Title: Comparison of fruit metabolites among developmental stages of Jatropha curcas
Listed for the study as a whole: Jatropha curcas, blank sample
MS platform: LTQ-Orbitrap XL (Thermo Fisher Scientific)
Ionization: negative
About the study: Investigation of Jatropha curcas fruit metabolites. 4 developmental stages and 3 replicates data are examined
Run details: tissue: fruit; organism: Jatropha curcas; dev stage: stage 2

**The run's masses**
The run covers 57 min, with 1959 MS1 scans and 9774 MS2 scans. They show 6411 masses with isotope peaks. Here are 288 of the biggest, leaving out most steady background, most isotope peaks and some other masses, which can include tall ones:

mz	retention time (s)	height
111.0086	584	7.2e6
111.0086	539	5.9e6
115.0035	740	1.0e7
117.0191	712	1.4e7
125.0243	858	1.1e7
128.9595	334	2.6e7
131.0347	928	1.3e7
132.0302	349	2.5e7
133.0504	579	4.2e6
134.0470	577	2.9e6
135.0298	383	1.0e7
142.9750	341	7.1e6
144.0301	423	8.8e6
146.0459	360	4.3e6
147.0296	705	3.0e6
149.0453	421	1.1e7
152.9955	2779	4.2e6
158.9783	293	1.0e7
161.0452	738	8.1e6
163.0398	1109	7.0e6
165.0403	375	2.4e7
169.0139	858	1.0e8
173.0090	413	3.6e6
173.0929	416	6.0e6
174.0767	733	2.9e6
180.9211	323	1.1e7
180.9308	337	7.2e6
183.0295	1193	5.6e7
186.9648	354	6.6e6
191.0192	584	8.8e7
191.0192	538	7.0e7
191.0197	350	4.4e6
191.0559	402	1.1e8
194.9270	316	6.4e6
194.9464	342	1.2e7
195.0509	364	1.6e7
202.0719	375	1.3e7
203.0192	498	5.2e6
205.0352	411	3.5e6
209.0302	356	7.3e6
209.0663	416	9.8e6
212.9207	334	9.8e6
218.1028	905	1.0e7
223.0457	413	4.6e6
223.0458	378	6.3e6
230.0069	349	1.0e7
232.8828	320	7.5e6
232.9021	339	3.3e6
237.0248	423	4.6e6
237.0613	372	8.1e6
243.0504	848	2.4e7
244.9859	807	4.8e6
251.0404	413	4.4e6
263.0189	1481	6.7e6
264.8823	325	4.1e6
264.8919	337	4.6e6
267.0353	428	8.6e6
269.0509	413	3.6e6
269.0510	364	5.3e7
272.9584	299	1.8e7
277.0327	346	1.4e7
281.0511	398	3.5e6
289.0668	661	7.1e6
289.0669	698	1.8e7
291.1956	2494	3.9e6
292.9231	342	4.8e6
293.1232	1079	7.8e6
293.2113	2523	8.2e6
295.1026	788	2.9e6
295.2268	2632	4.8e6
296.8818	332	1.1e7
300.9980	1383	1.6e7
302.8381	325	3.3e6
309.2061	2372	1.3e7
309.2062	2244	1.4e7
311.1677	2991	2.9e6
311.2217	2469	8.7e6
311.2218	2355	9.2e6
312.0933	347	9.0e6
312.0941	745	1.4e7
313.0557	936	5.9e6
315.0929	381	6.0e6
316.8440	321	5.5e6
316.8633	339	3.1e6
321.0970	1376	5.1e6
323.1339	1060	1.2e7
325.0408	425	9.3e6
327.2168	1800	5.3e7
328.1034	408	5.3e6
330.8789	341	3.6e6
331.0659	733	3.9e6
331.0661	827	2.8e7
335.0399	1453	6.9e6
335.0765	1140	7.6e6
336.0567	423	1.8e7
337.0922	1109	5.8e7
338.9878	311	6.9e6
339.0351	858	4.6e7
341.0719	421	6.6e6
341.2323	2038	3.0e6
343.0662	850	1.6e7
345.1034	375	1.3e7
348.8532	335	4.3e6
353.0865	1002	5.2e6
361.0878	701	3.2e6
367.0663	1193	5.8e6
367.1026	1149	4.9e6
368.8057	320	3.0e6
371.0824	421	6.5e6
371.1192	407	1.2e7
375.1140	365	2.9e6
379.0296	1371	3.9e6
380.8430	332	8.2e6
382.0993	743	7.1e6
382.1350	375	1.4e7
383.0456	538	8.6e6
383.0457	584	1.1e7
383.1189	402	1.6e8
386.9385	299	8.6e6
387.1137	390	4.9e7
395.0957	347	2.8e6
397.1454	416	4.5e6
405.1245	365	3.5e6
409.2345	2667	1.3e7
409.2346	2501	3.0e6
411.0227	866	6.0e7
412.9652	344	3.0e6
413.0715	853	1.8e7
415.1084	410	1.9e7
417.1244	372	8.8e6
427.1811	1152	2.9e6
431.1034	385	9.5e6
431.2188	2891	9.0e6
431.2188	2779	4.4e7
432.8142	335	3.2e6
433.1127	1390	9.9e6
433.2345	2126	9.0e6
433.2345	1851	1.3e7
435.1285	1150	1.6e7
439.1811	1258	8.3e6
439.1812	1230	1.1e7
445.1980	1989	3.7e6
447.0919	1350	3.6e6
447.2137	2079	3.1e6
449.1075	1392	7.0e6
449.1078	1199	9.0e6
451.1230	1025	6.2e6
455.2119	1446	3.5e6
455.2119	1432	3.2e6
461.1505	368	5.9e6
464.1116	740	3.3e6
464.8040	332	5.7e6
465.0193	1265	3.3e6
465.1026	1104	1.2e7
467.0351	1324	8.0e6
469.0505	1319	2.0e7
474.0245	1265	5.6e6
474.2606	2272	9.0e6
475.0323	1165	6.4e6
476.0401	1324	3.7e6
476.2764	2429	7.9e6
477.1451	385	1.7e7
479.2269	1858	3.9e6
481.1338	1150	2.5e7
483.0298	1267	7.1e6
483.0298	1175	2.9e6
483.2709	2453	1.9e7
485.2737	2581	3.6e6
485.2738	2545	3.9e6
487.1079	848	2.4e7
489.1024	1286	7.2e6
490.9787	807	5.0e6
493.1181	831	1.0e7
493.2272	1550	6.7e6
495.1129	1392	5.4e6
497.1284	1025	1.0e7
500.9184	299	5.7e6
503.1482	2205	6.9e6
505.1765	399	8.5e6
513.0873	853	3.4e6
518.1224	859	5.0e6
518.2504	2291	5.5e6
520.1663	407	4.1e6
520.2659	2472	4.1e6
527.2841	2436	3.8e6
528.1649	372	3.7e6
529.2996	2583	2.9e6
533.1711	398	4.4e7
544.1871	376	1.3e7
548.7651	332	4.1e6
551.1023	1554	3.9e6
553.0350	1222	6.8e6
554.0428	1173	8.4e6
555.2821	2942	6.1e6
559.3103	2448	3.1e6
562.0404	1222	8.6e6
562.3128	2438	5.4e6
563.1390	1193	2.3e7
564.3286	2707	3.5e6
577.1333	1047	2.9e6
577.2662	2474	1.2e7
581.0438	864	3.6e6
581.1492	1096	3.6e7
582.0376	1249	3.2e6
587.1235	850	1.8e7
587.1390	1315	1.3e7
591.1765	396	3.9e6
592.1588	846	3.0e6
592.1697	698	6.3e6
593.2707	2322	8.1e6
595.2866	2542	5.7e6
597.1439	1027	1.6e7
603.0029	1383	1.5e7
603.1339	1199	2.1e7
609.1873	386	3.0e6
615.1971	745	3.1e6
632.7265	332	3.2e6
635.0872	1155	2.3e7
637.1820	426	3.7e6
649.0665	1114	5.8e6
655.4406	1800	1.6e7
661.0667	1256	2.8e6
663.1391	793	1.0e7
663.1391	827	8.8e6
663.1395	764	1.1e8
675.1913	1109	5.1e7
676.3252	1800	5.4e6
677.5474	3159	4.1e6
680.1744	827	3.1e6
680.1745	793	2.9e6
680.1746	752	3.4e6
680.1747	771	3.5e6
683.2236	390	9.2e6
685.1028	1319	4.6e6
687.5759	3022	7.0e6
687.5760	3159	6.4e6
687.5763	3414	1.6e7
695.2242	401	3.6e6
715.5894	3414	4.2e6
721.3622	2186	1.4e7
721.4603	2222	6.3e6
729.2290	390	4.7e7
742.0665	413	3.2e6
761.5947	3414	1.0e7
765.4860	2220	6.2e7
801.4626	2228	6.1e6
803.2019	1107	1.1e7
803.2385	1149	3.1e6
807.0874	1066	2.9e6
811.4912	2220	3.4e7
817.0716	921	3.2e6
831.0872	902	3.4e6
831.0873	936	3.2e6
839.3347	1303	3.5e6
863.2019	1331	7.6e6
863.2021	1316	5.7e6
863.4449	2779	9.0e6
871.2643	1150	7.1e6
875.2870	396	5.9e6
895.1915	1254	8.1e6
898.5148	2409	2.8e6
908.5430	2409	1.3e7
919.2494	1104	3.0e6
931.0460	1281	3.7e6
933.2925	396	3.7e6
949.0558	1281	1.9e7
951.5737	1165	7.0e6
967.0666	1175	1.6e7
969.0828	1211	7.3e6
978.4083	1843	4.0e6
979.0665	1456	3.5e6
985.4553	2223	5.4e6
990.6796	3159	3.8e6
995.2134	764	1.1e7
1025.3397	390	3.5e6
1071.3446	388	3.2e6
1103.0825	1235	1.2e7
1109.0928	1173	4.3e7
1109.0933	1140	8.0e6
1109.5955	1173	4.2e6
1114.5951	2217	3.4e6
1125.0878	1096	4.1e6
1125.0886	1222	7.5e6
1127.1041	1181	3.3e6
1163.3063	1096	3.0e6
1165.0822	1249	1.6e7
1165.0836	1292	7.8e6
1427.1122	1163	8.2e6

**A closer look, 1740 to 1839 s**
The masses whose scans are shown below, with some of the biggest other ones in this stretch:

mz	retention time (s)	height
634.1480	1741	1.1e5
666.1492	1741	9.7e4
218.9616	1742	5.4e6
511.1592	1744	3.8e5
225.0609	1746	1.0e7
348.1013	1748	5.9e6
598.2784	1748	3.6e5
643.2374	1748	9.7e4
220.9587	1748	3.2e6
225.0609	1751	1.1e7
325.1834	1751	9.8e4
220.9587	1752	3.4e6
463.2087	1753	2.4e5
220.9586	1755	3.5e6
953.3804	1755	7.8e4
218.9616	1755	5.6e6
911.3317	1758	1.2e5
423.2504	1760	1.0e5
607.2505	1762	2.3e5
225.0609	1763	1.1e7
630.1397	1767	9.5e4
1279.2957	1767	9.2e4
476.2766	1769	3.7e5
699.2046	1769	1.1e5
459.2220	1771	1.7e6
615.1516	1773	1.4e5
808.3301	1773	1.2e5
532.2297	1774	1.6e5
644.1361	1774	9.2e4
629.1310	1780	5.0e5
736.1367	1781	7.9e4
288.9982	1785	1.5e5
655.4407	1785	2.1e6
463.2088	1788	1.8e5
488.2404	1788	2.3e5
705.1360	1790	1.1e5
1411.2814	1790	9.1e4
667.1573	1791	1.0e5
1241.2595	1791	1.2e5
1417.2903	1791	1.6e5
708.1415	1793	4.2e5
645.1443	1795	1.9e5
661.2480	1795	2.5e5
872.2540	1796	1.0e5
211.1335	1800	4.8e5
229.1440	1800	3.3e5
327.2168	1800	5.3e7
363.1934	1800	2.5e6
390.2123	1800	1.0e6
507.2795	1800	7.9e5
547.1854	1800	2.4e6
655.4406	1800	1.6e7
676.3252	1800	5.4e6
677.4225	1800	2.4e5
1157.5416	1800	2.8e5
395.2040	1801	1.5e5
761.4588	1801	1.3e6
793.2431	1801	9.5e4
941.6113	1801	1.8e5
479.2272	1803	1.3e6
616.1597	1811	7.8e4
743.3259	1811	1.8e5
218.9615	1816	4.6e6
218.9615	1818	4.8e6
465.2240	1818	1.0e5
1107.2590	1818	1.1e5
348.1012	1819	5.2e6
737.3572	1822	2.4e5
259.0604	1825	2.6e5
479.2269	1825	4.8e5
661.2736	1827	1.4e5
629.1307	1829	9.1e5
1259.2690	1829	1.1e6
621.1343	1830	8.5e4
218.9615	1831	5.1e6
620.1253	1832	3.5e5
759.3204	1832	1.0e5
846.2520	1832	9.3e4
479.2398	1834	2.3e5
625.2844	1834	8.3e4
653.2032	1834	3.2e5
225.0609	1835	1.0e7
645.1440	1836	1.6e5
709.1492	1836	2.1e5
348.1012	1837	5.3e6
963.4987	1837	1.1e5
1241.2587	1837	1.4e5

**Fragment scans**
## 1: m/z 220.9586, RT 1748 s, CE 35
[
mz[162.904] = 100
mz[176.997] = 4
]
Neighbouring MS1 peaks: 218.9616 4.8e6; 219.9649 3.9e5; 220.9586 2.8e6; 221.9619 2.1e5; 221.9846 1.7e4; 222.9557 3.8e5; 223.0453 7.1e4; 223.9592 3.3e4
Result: Best ion formula, uncertain: C8H5Cl2O3-. The selected precursor is its M+2 isotope peak.

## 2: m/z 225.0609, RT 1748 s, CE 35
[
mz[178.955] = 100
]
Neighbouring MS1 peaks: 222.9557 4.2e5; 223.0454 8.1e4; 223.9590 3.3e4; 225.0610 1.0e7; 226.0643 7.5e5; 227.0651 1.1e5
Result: Best ion formula, uncertain: C7H13O8-. This scan alone may not settle the call. Much of the strong signal is not assigned to this ion.

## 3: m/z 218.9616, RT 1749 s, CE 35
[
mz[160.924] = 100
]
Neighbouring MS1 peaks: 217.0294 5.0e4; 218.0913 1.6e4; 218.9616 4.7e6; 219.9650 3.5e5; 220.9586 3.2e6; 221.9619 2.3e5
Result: Best ion formula, uncertain: C8H5Cl2O3-. This scan alone may not settle the call. Much of the strong signal is not assigned to this ion.

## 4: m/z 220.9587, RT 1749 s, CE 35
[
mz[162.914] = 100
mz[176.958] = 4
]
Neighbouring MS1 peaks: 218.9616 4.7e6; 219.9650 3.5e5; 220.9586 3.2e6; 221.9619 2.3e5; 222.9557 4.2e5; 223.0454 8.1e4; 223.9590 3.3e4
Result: Best ion formula, uncertain: C8H5Cl2O3-. The selected precursor is its M+2 isotope peak.

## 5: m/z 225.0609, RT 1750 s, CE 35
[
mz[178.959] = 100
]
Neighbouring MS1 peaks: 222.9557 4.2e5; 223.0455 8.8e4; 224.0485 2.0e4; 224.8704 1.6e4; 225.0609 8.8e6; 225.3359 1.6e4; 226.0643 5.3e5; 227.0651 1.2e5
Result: Best ion formula, uncertain: C7H13O8-. This scan alone may not settle the call. Much of the strong signal is not assigned to this ion.

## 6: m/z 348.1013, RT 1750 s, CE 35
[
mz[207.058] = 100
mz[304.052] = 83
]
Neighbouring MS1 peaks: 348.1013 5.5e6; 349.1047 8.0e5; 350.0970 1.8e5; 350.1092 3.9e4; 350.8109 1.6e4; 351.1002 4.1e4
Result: Tentatively Ampicillin, CC1(C)SC2C(NC(=O)C(N)c3ccccc3)C(=O)N2C1C(=O)O or a related isomer (C16H19N3O4S, [M-H]-). This scan alone may not settle the call. (p = 0.68)

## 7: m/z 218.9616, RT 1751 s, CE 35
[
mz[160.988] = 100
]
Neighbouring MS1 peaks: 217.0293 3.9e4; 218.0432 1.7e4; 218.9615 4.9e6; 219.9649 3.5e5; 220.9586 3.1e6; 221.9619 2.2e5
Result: Best ion formula, uncertain: C8H5Cl2O3-. This scan alone may not settle the call. Much of the strong signal is not assigned to this ion.

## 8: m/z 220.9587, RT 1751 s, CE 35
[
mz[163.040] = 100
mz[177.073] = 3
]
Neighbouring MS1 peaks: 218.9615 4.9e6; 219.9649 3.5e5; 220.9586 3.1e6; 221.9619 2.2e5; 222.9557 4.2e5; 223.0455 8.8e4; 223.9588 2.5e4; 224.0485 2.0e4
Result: Best ion formula, uncertain: C8H5Cl2O3-. The selected precursor is its M+2 isotope peak.

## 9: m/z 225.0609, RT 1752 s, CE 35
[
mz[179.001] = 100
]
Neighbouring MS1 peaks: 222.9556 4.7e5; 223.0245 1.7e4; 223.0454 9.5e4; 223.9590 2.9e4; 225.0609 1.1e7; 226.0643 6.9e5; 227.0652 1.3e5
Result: Best ion formula, uncertain: C7H13O8-. This scan alone may not settle the call. Much of the strong signal is not assigned to this ion.

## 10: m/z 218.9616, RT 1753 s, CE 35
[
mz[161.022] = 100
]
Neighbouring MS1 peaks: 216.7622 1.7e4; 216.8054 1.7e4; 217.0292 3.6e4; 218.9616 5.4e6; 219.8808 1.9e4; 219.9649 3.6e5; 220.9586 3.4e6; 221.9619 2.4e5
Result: Best ion formula, uncertain: C8H5Cl2O3-. This scan alone may not settle the call. Much of the strong signal is not assigned to this ion.

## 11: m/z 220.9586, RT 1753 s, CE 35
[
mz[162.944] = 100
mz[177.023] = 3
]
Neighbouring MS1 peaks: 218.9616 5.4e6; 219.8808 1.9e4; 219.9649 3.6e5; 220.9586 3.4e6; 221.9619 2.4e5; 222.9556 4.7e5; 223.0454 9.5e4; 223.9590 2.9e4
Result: Best ion formula, uncertain: C8H5Cl2O3-. The selected precursor is its M+2 isotope peak.

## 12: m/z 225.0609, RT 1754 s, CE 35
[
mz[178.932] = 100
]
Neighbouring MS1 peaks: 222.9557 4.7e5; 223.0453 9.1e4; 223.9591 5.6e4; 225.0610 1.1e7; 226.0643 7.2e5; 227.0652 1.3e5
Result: Best ion formula, uncertain: C7H13O8-. This scan alone may not settle the call. Much of the strong signal is not assigned to this ion.

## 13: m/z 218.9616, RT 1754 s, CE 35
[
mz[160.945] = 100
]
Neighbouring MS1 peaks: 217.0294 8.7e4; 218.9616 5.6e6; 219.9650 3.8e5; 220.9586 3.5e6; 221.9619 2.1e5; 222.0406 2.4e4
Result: Best ion formula, uncertain: C8H5Cl2O3-. This scan alone may not settle the call. Much of the strong signal is not assigned to this ion.

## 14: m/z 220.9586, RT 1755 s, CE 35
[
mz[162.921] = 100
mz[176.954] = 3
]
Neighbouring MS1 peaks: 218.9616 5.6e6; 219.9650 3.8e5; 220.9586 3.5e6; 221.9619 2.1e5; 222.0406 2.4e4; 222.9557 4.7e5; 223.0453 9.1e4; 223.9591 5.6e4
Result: Best ion formula, uncertain: C8H5Cl2O3-. The selected precursor is its M+2 isotope peak.

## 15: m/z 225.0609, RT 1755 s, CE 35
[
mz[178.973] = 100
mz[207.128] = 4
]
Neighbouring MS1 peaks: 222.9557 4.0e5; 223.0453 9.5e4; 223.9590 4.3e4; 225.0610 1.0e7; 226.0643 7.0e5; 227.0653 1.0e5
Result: Best ion formula, uncertain: C7H13O8-. This scan alone may not settle the call. Much of the strong signal is not assigned to this ion.

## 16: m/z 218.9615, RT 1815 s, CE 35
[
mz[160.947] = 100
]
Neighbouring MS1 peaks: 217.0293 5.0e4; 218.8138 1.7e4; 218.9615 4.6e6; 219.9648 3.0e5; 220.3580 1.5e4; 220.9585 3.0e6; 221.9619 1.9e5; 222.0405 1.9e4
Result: Best ion formula, uncertain: C8H5Cl2O3-. This scan alone may not settle the call. Much of the strong signal is not assigned to this ion.

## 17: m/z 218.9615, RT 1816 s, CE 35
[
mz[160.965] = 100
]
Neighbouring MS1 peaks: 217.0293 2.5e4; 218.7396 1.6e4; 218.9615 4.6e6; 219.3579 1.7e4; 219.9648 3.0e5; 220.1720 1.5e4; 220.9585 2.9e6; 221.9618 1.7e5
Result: Best ion formula, uncertain: C8H5Cl2O3-. Much of the strong signal is not assigned to this ion.

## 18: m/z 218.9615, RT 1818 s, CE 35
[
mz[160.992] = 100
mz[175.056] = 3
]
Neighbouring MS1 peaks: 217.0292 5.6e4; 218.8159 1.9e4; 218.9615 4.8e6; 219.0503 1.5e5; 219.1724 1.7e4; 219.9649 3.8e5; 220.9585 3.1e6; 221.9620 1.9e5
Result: Best ion formula, uncertain: C8H5Cl2O3-. Much of the strong signal is not assigned to this ion.

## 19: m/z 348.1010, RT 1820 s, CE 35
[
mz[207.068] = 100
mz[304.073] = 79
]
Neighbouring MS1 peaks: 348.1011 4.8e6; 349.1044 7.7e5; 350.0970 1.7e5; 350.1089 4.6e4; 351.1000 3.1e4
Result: Tentatively Ampicillin, CC1(C)SC2C(NC(=O)C(N)c3ccccc3)C(=O)N2C1C(=O)O or a related isomer (C16H19N3O4S, [M-H]-). This scan alone may not settle the call. (p = 0.68).
Peak formulas, by exact mass: m/z 304.073 C14H14N3O3S-

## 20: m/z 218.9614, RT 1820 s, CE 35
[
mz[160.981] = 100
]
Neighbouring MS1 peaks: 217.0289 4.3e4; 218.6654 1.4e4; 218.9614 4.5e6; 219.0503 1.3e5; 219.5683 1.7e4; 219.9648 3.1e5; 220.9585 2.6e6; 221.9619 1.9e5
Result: Best ion formula, uncertain: C8H5Cl2O3-. Much of the strong signal is not assigned to this ion.

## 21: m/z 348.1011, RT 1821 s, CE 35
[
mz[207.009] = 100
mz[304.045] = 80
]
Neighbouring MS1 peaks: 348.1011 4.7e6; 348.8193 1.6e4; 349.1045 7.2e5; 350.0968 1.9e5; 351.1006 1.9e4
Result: Tentatively Ampicillin, CC1(C)SC2C(NC(=O)C(N)c3ccccc3)C(=O)N2C1C(=O)O or a related isomer (C16H19N3O4S, [M-H]-). This scan alone may not settle the call. (p = 0.68)

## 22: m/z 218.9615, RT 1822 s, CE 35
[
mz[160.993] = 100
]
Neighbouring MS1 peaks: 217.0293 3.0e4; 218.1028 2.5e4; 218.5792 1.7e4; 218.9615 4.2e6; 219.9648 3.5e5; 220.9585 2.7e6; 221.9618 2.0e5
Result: Best ion formula, uncertain: C8H5Cl2O3-. This scan alone may not settle the call. Much of the strong signal is not assigned to this ion.

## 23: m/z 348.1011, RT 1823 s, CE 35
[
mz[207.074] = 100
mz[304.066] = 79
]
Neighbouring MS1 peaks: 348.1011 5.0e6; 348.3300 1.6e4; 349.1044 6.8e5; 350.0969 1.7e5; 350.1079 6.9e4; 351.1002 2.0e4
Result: Tentatively Ampicillin, CC1(C)SC2C(NC(=O)C(N)c3ccccc3)C(=O)N2C1C(=O)O or a related isomer (C16H19N3O4S, [M-H]-). This scan alone may not settle the call. (p = 0.68).
Peak formulas, by exact mass: m/z 304.066 C15H14NO4S-

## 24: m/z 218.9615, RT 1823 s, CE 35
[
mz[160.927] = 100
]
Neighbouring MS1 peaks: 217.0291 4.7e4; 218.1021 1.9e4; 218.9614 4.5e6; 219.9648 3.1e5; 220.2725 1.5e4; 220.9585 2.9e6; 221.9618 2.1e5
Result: Best ion formula, uncertain: C8H5Cl2O3-. Much of the strong signal is not assigned to this ion.

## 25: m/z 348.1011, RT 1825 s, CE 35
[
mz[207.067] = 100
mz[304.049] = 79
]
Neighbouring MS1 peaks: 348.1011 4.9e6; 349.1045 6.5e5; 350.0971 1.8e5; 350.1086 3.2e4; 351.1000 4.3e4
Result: Tentatively Ampicillin, CC1(C)SC2C(NC(=O)C(N)c3ccccc3)C(=O)N2C1C(=O)O or a related isomer (C16H19N3O4S, [M-H]-). This scan alone may not settle the call. (p = 0.68).
Peak formulas, by exact mass: m/z 207.067 C11H11O4-

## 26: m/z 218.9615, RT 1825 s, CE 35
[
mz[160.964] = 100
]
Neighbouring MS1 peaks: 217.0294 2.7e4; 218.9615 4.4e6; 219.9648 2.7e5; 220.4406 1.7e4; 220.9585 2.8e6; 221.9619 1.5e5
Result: Best ion formula, uncertain: C8H5Cl2O3-. Much of the strong signal is not assigned to this ion.

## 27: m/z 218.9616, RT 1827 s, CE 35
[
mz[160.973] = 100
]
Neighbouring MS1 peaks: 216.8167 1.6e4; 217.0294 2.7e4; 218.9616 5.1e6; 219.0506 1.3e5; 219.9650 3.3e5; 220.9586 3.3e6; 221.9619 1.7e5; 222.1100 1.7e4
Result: Best ion formula, uncertain: C8H5Cl2O3-. Much of the strong signal is not assigned to this ion.

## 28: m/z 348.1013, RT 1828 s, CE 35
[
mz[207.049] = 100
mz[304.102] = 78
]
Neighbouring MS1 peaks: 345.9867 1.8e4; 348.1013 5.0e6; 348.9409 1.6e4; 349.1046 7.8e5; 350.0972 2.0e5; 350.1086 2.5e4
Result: Tentatively Ampicillin, CC1(C)SC2C(NC(=O)C(N)c3ccccc3)C(=O)N2C1C(=O)O or a related isomer (C16H19N3O4S, [M-H]-). This scan alone may not settle the call. (p = 0.68).
Peak formulas, by exact mass: m/z 207.049 C11H11O2S-

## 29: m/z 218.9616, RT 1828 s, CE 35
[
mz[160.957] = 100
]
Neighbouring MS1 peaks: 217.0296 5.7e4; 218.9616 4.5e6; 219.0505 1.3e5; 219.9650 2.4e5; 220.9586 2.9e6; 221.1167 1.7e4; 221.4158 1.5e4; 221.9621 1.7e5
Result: Ion formula C8H5Cl2O3-; adduct and structure open. (p = 0.98). Class: Benzene and substituted derivatives.
Peak formulas, by exact mass: m/z 160.957 C6H3Cl2O-

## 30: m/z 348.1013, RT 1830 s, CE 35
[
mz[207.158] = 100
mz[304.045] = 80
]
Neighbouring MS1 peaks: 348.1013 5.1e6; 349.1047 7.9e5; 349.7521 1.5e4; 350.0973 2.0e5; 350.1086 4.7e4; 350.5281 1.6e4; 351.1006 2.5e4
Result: Best ion formula, uncertain: C16H18N3O4S-. This scan alone may not settle the call. Much of the strong signal is not assigned to this ion.

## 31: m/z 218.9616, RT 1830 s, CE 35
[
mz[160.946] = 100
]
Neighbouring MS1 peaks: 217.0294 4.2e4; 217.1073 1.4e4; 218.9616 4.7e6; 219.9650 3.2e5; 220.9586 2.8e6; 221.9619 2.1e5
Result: Best ion formula, uncertain: C8H5Cl2O3-. This scan alone may not settle the call. Much of the strong signal is not assigned to this ion.

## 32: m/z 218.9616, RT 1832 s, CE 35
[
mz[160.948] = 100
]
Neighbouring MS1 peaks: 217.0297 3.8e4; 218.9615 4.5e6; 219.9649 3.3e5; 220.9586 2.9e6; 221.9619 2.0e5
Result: Ion formula C8H5Cl2O3-; adduct and structure open. This scan alone may not settle the call. Much of the strong signal is not assigned to this ion.

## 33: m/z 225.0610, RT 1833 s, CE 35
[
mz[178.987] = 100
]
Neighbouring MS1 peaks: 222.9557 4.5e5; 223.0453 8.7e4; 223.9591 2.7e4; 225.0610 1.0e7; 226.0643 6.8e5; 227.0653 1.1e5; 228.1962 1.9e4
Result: Best ion formula, uncertain: C7H13O8-. This scan alone may not settle the call. Much of the strong signal is not assigned to this ion.

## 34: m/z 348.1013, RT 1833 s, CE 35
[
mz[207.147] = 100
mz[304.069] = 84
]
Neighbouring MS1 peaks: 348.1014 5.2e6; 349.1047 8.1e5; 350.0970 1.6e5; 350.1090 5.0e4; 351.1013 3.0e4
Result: Best ion formula, uncertain: C16H18N3O4S-. This scan alone may not settle the call. Much of the strong signal is not assigned to this ion.

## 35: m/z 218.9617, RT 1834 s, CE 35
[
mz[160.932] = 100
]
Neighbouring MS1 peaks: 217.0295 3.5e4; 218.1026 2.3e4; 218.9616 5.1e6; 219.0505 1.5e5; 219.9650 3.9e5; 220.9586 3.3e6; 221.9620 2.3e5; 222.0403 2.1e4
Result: Ion formula C8H5Cl2O3-; adduct and structure open. This scan alone may not settle the call. Much of the strong signal is not assigned to this ion.

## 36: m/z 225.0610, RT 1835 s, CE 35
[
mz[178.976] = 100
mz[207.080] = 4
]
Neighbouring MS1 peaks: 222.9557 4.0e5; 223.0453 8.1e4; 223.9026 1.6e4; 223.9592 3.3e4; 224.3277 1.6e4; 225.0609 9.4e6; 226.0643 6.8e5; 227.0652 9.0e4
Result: Best ion formula, uncertain: C7H13O8-. This scan alone may not settle the call. Much of the strong signal is not assigned to this ion.

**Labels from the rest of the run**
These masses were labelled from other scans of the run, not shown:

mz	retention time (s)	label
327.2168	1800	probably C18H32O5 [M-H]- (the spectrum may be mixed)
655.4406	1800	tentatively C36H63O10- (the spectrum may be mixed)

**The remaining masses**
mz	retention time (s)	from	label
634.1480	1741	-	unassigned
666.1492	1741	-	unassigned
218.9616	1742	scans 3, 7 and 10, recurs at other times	tentatively C8H5Cl2O3- (the spectrum may be mixed) (perhaps background, or a peak's tail)
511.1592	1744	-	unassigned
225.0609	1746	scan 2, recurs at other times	tentatively C7H13O8- (the spectrum may be mixed) (perhaps background, or a peak's tail)
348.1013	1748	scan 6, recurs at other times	tentatively Ampicillin or an isomer, C16H19N3O4S [M-H]- (perhaps background, or a peak's tail)
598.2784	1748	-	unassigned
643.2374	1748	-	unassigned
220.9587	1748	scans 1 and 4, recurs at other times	perhaps an isotope peak of C8H5Cl2O3- (perhaps background, or a peak's tail)
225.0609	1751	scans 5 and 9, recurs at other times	tentatively C7H13O8- (the spectrum may be mixed) (perhaps background, or a peak's tail)
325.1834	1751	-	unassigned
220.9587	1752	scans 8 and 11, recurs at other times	perhaps an isotope peak of C8H5Cl2O3- (perhaps background, or a peak's tail)
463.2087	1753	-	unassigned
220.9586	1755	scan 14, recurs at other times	perhaps an isotope peak of C8H5Cl2O3- (perhaps background, or a peak's tail)
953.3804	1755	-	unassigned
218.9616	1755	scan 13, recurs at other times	tentatively C8H5Cl2O3- (the spectrum may be mixed) (perhaps background, or a peak's tail)
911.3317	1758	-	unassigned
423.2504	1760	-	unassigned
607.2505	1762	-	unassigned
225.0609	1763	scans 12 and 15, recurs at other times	tentatively C7H13O8- (the spectrum may be mixed) (perhaps background, or a peak's tail)
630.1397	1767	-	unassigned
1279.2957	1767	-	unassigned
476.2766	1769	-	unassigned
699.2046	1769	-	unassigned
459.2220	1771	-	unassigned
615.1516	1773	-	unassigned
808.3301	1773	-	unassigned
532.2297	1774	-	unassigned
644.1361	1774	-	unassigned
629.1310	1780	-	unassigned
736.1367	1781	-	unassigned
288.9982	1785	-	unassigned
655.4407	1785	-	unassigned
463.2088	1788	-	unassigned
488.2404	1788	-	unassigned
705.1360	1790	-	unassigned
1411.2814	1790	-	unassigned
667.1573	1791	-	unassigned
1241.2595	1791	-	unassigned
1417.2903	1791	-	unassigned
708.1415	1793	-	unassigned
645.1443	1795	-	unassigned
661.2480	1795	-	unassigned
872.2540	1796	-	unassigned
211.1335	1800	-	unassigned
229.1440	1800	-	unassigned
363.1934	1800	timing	probably [M+Cl]- of the molecule that gives 327.2168 (C18H32O5)
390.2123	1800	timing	probably [M+NO3]- of the molecule that gives 327.2168 (C18H32O5)
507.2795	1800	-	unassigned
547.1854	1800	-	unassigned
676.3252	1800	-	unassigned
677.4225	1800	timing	probably [2M+Na-2H]- of the molecule that gives 327.2168 (C18H32O5)
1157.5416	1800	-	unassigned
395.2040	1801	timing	probably [M-H+HCOONa]- of the molecule that gives 327.2168 (C18H32O5)
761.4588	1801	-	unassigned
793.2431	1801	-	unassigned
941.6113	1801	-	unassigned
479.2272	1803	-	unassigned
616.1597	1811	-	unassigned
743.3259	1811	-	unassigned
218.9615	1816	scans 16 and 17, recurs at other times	tentatively C8H5Cl2O3- (the spectrum may be mixed) (perhaps background, or a peak's tail)
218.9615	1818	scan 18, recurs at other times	tentatively C8H5Cl2O3- (the spectrum may be mixed) (perhaps background, or a peak's tail)
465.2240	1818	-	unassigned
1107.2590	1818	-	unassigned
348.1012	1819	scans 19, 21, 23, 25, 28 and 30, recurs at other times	tentatively Ampicillin or an isomer, C16H19N3O4S [M-H]- (perhaps background, or a peak's tail)
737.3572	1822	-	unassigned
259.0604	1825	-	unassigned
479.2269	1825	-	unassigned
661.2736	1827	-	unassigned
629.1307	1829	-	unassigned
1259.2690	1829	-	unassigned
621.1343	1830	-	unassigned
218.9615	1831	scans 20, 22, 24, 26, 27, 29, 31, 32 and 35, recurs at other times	tentatively C8H5Cl2O3- (the spectrum may be mixed) (perhaps background, or a peak's tail)
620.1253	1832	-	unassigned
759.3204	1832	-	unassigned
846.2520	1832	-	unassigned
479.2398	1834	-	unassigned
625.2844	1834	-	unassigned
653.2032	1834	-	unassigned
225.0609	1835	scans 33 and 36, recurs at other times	tentatively C7H13O8- (the spectrum may be mixed) (perhaps background, or a peak's tail)
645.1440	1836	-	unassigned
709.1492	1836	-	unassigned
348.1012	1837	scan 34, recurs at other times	tentatively C16H18N3O4S- (the spectrum may be mixed) (perhaps background, or a peak's tail)
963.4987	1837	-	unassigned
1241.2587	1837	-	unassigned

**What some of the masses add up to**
- At 1800 s, 5 masses probably come from one molecule, C18H32O5: 327.2168 [M-H]-, 363.1934 [M+Cl]-, 390.2123 [M+NO3]-, 395.2040 [M-H+HCOONa]- and 677.4225 [2M+Na-2H]-.